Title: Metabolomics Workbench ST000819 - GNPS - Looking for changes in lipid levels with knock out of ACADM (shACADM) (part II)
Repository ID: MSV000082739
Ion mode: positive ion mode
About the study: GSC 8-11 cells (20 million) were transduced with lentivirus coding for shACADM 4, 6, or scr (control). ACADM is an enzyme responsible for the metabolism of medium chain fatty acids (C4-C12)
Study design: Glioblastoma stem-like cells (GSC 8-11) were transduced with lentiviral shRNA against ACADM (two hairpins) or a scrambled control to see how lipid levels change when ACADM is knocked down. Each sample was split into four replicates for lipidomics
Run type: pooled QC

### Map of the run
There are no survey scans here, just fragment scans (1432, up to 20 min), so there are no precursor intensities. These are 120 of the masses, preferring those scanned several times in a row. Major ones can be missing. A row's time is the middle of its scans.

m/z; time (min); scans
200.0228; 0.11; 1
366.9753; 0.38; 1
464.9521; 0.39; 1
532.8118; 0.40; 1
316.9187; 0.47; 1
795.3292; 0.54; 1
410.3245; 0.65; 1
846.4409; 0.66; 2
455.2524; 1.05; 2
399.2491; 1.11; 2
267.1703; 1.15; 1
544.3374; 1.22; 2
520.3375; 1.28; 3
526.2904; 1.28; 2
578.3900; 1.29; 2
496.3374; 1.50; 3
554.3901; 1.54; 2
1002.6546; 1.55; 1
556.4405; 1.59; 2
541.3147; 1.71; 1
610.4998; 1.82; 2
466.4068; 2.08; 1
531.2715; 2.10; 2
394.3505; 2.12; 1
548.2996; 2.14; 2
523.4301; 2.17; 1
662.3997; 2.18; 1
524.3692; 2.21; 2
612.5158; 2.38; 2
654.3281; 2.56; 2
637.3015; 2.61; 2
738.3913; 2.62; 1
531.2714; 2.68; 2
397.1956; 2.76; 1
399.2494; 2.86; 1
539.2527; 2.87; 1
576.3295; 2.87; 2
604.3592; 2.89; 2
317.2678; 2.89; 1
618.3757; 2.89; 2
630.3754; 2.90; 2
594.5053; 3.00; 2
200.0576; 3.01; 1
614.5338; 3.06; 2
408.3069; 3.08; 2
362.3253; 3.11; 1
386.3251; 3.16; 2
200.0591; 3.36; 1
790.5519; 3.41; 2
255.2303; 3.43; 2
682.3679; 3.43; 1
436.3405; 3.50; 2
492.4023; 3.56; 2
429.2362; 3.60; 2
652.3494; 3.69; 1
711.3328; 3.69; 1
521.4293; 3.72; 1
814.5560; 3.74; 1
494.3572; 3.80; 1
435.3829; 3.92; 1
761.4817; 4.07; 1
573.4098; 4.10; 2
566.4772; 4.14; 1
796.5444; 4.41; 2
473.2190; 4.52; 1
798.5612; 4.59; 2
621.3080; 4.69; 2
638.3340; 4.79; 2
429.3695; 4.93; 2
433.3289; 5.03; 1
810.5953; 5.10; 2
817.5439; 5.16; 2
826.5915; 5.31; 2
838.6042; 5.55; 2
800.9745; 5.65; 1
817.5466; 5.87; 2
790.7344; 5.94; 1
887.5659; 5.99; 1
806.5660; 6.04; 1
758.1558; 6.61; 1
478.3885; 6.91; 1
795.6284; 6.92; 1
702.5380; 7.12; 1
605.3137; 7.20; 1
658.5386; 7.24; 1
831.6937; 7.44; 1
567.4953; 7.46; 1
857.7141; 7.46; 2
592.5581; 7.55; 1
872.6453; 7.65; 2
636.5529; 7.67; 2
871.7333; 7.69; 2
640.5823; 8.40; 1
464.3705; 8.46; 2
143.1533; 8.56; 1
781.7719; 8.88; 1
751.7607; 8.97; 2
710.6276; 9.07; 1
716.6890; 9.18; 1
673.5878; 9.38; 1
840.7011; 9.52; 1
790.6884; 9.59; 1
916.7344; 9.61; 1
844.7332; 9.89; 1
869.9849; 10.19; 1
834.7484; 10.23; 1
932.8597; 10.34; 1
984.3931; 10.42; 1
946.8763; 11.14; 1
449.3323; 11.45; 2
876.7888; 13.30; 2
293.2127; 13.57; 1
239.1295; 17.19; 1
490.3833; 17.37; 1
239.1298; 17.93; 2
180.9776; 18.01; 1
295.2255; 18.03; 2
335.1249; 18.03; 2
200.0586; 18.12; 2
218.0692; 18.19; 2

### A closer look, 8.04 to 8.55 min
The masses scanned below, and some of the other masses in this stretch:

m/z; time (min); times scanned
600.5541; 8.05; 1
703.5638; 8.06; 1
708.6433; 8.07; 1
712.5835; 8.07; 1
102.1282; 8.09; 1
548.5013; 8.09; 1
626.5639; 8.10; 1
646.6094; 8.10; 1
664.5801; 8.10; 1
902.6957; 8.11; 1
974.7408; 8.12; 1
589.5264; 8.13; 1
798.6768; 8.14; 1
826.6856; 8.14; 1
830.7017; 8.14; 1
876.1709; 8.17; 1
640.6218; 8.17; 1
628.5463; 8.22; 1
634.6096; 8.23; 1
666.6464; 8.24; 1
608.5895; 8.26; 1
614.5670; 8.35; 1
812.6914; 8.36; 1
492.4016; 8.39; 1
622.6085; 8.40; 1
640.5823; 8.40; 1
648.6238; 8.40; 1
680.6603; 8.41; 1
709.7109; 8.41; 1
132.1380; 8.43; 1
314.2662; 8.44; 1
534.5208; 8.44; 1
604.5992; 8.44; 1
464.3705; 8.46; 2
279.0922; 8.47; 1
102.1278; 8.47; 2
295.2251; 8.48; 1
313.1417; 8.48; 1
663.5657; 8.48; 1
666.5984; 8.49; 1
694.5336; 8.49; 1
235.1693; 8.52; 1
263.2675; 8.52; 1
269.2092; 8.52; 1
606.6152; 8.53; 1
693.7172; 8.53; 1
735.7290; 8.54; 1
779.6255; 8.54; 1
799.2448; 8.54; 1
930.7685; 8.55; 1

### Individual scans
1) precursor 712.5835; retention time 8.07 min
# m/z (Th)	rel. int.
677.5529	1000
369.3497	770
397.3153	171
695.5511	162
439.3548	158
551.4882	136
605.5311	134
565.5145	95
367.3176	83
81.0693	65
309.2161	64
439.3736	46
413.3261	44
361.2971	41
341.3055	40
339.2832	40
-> Ion C45H78NO5+, likely [M+NH4]+ of C45H74O5; structure open. (p = 0.77).
Assigned peaks:
677.5529 C45H73O4+ loss of H2O + NH3
605.5311 C42H69O2+
565.5145 C36H69O4+
439.3548 C30H47O2+
413.3261 C24H45O5+
369.3497 C27H45+
367.3176 C23H43O3+
341.3055 C21H41O3+
81.0693 C6H9+

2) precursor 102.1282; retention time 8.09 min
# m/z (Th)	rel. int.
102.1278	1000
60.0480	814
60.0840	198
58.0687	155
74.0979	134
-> Tentative composition C6H16N+. Much of the strong signal is not assigned to this ion.

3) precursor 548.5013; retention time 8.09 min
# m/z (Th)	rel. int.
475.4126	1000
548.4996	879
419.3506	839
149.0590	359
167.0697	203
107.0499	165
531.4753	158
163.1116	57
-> Likely Irganox 1076, CCCCCCCCCCCCCCCCCCOC(=O)CCc1cc(C(C)(C)C)c(O)c(C(C)(C)C)c1 or a close isomer (C35H62O3, [M+NH4]+). (p = 0.87). Likely class: Fatty Acyls.
Structure candidates for C35H62O3 [M+NH4]+, most likely first:
Irganox 1076, CCCCCCCCCCCCCCCCCCOC(=O)CCc1cc(C(C)(C)C)c(O)c(C(C)(C)C)c1, p=39%
octadecyl 3-(2,3-ditert-butyl-4-hydroxyphenyl)propanoate, CCCCCCCCCCCCCCCCCCOC(=O)CCc1ccc(O)c(C(C)(C)C)c1C(C)(C)C, p=3%
none of these, p=58%
Assigned peaks:
548.4996 precursor
531.4753 C35H63O3+ loss of NH3
475.4126 C31H55O3+ loss of C4H11N
419.3506 C27H47O3+
167.0697 C9H11O3+
163.1116 C11H15O+
149.0590 C9H9O2+
107.0499 C7H7O+

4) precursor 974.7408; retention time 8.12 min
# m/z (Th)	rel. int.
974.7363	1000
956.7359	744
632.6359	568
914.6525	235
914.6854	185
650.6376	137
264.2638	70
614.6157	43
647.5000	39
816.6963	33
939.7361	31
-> Losses from the precursor: H2O to 956.7359, C12H20O10 to 650.6376. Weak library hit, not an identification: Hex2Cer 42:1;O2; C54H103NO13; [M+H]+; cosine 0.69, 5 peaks.

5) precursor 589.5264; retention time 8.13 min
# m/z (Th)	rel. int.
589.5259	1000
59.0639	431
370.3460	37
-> The ion is C37H69N2O3+. Another ion of the same compound would help confirm this.

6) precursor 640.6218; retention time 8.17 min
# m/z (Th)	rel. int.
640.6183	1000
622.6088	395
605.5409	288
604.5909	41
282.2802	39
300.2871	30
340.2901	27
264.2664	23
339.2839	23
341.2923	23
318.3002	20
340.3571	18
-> Tentatively the lipid Cer 40:0;O3 (C40H81NO4, [M+H]+). (p = 0.66).
Assigned peaks:
640.6183 precursor
622.6088 C40H80NO3+ loss of H2O
340.3571 C22H46NO+
318.3002 C18H40NO3+
282.2802 C18H36NO+
264.2664 C18H34N+

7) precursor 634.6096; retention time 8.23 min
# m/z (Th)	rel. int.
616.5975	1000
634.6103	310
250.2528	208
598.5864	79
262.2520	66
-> Ion C41H80NO3+, likely [M+H]+ of C41H79NO3; structure open. (p = 0.92). Likely class: Sphingolipids. A better scan would help confirm this.
Assigned peaks:
634.6103 precursor
616.5975 C41H78NO2+ loss of H2O
262.2520 C18H32N+
250.2528 C17H32N+

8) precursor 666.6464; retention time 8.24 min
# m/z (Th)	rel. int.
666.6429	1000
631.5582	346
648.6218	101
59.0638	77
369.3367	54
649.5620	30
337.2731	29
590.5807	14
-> Likely inorganic or metal-containing ion. A better scan would help confirm this. (p = 0.77)

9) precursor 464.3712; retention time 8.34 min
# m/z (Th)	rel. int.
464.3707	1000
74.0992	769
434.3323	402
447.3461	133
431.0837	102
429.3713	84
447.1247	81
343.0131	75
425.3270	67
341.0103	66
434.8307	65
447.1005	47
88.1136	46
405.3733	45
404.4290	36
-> Tentative composition C28H50NO4+. A better scan would help confirm this.

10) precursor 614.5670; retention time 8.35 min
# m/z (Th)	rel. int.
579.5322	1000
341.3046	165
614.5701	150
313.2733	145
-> Ion C37H76NO5+, likely [M+NH4]+ of C37H72O5; structure open. (p = 0.88). Likely class: Glycerolipids.
Assigned peaks:
614.5701 precursor
579.5322 C37H71O4+ loss of H2O + NH3
341.3046 C21H41O3+
313.2733 C19H37O3+

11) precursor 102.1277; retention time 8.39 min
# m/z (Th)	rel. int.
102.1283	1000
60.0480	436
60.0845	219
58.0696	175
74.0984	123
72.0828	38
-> Tentative composition C6H16N+.

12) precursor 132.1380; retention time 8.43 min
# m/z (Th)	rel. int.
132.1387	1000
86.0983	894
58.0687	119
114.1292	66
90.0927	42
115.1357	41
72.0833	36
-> Tentative composition C7H18NO+. A better scan would help confirm this. Much of the strong signal is not assigned to this ion.

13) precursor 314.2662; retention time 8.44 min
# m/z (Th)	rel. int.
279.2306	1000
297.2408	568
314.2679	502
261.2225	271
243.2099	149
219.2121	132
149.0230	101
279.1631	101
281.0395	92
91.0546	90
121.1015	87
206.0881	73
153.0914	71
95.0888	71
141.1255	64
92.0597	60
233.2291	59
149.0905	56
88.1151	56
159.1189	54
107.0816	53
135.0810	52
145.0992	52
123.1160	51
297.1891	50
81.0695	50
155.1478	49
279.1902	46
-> Ion C18H36NO3+, likely [M+NH4]+ of C18H32O3; structure open. (p = 0.83).
Assigned peaks:
314.2679 precursor
297.2408 C18H33O3+ loss of NH3
279.2306 C18H31O2+ loss of H2O + NH3
261.2225 C18H29O+ loss of 2 H2O + NH3
243.2099 C18H27+
219.2121 C16H27+
153.0914 C9H13O2+
135.0810 C9H11O+
123.1160 C9H15+
121.1015 C9H13+
91.0546 C7H7+
81.0695 C6H9+

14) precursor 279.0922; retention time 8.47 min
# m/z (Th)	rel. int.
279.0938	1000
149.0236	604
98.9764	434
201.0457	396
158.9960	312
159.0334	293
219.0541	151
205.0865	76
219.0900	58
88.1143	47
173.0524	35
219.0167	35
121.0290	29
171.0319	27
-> The ion is C18H16OP+. Much of the strong signal is not assigned to this ion.

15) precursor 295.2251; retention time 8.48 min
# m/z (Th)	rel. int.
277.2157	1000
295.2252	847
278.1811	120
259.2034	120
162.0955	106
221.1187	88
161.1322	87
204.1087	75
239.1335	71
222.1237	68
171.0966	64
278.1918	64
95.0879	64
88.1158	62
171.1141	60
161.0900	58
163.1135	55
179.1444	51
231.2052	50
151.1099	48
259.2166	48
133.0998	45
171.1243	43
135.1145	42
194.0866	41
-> Ion C18H31O3+, likely [M+H]+ of C18H30O3; structure open. (p = 0.82).
Assigned peaks:
295.2252 precursor
277.2157 C18H29O2+ loss of H2O
161.1322 C12H17+

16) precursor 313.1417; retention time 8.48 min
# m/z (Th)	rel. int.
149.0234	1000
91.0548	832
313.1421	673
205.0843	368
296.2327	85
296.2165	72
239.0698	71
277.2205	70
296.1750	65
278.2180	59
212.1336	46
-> Tentative formulas, best first: C19H21O4+, score 0.82. The first would be C19H20O4 as [M+H]+. Under C19H21O4+: fragments: 239.0698 C15H11O3+, 205.0843 C12H13O3+, 149.0234 C8H5O3+, 91.0548 C7H7+.

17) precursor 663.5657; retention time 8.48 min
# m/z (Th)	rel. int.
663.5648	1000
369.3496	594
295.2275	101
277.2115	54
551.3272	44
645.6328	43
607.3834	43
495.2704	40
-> Ion C45H75O3+, likely [M+H]+ of C45H74O3; structure open. (p = 0.90). Likely class: Steroids and steroid derivatives. A better scan would help confirm this.
Assigned peaks:
663.5648 precursor
369.3496 C27H45+
295.2275 C18H31O3+

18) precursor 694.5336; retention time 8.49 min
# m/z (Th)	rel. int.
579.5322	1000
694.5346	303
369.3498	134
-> The ion is C37H77NO8P+.

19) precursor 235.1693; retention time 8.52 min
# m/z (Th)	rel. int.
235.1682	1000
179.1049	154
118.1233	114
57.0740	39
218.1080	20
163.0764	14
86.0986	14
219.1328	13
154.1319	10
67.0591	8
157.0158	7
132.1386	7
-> Ion C15H23O2+, likely [M+H]+ of C15H22O2; structure open.

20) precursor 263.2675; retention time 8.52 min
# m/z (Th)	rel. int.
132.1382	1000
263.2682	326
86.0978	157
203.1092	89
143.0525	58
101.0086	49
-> Tentative composition C14H35N2O2+. Another ion of the same compound would help confirm this. (p = 0.68).
Assigned peaks:
263.2682 precursor
132.1382 C7H18NO+

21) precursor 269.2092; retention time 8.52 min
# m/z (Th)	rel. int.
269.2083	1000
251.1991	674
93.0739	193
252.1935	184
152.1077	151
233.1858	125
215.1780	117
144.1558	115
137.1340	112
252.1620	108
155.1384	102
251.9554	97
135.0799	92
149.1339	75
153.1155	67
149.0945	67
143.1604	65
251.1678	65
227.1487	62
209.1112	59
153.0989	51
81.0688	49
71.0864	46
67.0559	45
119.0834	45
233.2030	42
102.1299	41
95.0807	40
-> Losses from the precursor: H2O to 251.1991, 3 H2O to 215.1780. Tentative formulas, best first: C16H29O3+, score 0.60. The first would be C16H28O3 as [M+H]+. Under C16H29O3+: assigned ions: 251.1991 C16H27O2+, 215.1780 C16H23+, 135.0799 C9H11O+, 81.0688 C6H9+, 71.0864 C5H11+.

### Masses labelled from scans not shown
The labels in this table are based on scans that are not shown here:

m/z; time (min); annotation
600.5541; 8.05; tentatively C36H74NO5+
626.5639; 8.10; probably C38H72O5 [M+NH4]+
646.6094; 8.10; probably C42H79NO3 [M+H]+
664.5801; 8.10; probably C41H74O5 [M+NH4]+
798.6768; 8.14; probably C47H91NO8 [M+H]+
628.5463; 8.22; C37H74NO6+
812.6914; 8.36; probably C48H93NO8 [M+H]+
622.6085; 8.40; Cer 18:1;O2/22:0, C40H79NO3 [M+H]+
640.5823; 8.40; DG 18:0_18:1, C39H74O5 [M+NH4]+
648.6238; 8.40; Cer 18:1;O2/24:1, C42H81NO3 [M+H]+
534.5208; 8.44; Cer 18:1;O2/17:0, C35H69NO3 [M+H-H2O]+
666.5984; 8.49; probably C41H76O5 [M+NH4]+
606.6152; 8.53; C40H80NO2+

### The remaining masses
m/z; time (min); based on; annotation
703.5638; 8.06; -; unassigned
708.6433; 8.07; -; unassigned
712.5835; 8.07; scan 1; probably C45H74O5 [M+NH4]+
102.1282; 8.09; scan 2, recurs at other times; tentatively C6H16N+ (the spectrum may be mixed) (perhaps background, or a peak's tail)
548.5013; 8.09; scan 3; likely Irganox 1076 or an isomer, C35H62O3 [M+NH4]+, usually a lab contaminant
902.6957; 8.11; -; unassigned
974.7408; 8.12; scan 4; unassigned
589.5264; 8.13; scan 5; probably C37H69N2O3+
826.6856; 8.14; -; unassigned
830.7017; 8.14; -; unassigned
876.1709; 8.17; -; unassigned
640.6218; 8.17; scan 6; tentatively Cer 40:0;O3, C40H81NO4 [M+H]+
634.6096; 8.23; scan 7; probably C41H79NO3 [M+H]+
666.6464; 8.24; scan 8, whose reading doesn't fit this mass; unassigned
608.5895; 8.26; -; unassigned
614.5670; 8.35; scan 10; probably C37H72O5 [M+NH4]+
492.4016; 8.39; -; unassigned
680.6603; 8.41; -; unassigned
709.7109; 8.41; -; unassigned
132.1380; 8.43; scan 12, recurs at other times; tentatively C7H18NO+ (the spectrum may be mixed) (perhaps background, or a peak's tail)
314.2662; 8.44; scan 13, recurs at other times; probably C18H32O3 [M+NH4]+ (perhaps background, or a peak's tail)
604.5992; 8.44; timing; probably [M+H-H2O]+ of the molecule that gives 622.6085 (Cer 18:1;O2/22:0)
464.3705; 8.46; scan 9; tentatively C28H50NO4+
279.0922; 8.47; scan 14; probably C18H16OP+ (the spectrum may be mixed)
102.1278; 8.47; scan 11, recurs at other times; tentatively C6H16N+ (perhaps background, or a peak's tail)
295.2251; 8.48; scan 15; probably C18H30O3 [M+H]+
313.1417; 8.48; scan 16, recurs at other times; unassigned (perhaps background, or a peak's tail)
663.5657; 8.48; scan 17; probably C45H74O3 [M+H]+
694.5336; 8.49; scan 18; probably C37H77NO8P+
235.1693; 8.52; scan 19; probably C15H22O2 [M+H]+
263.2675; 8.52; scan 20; tentatively C14H35N2O2+
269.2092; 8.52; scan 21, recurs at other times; unassigned (perhaps background, or a peak's tail)
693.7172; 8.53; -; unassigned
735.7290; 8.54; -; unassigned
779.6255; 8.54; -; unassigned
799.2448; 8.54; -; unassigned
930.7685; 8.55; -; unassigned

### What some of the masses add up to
- At 8.40 min, 2 masses probably come from one molecule, Cer 18:1;O2/22:0 (C40H79NO3): 622.6085 [M+H]+ and 604.5992 [M+H-H2O]+.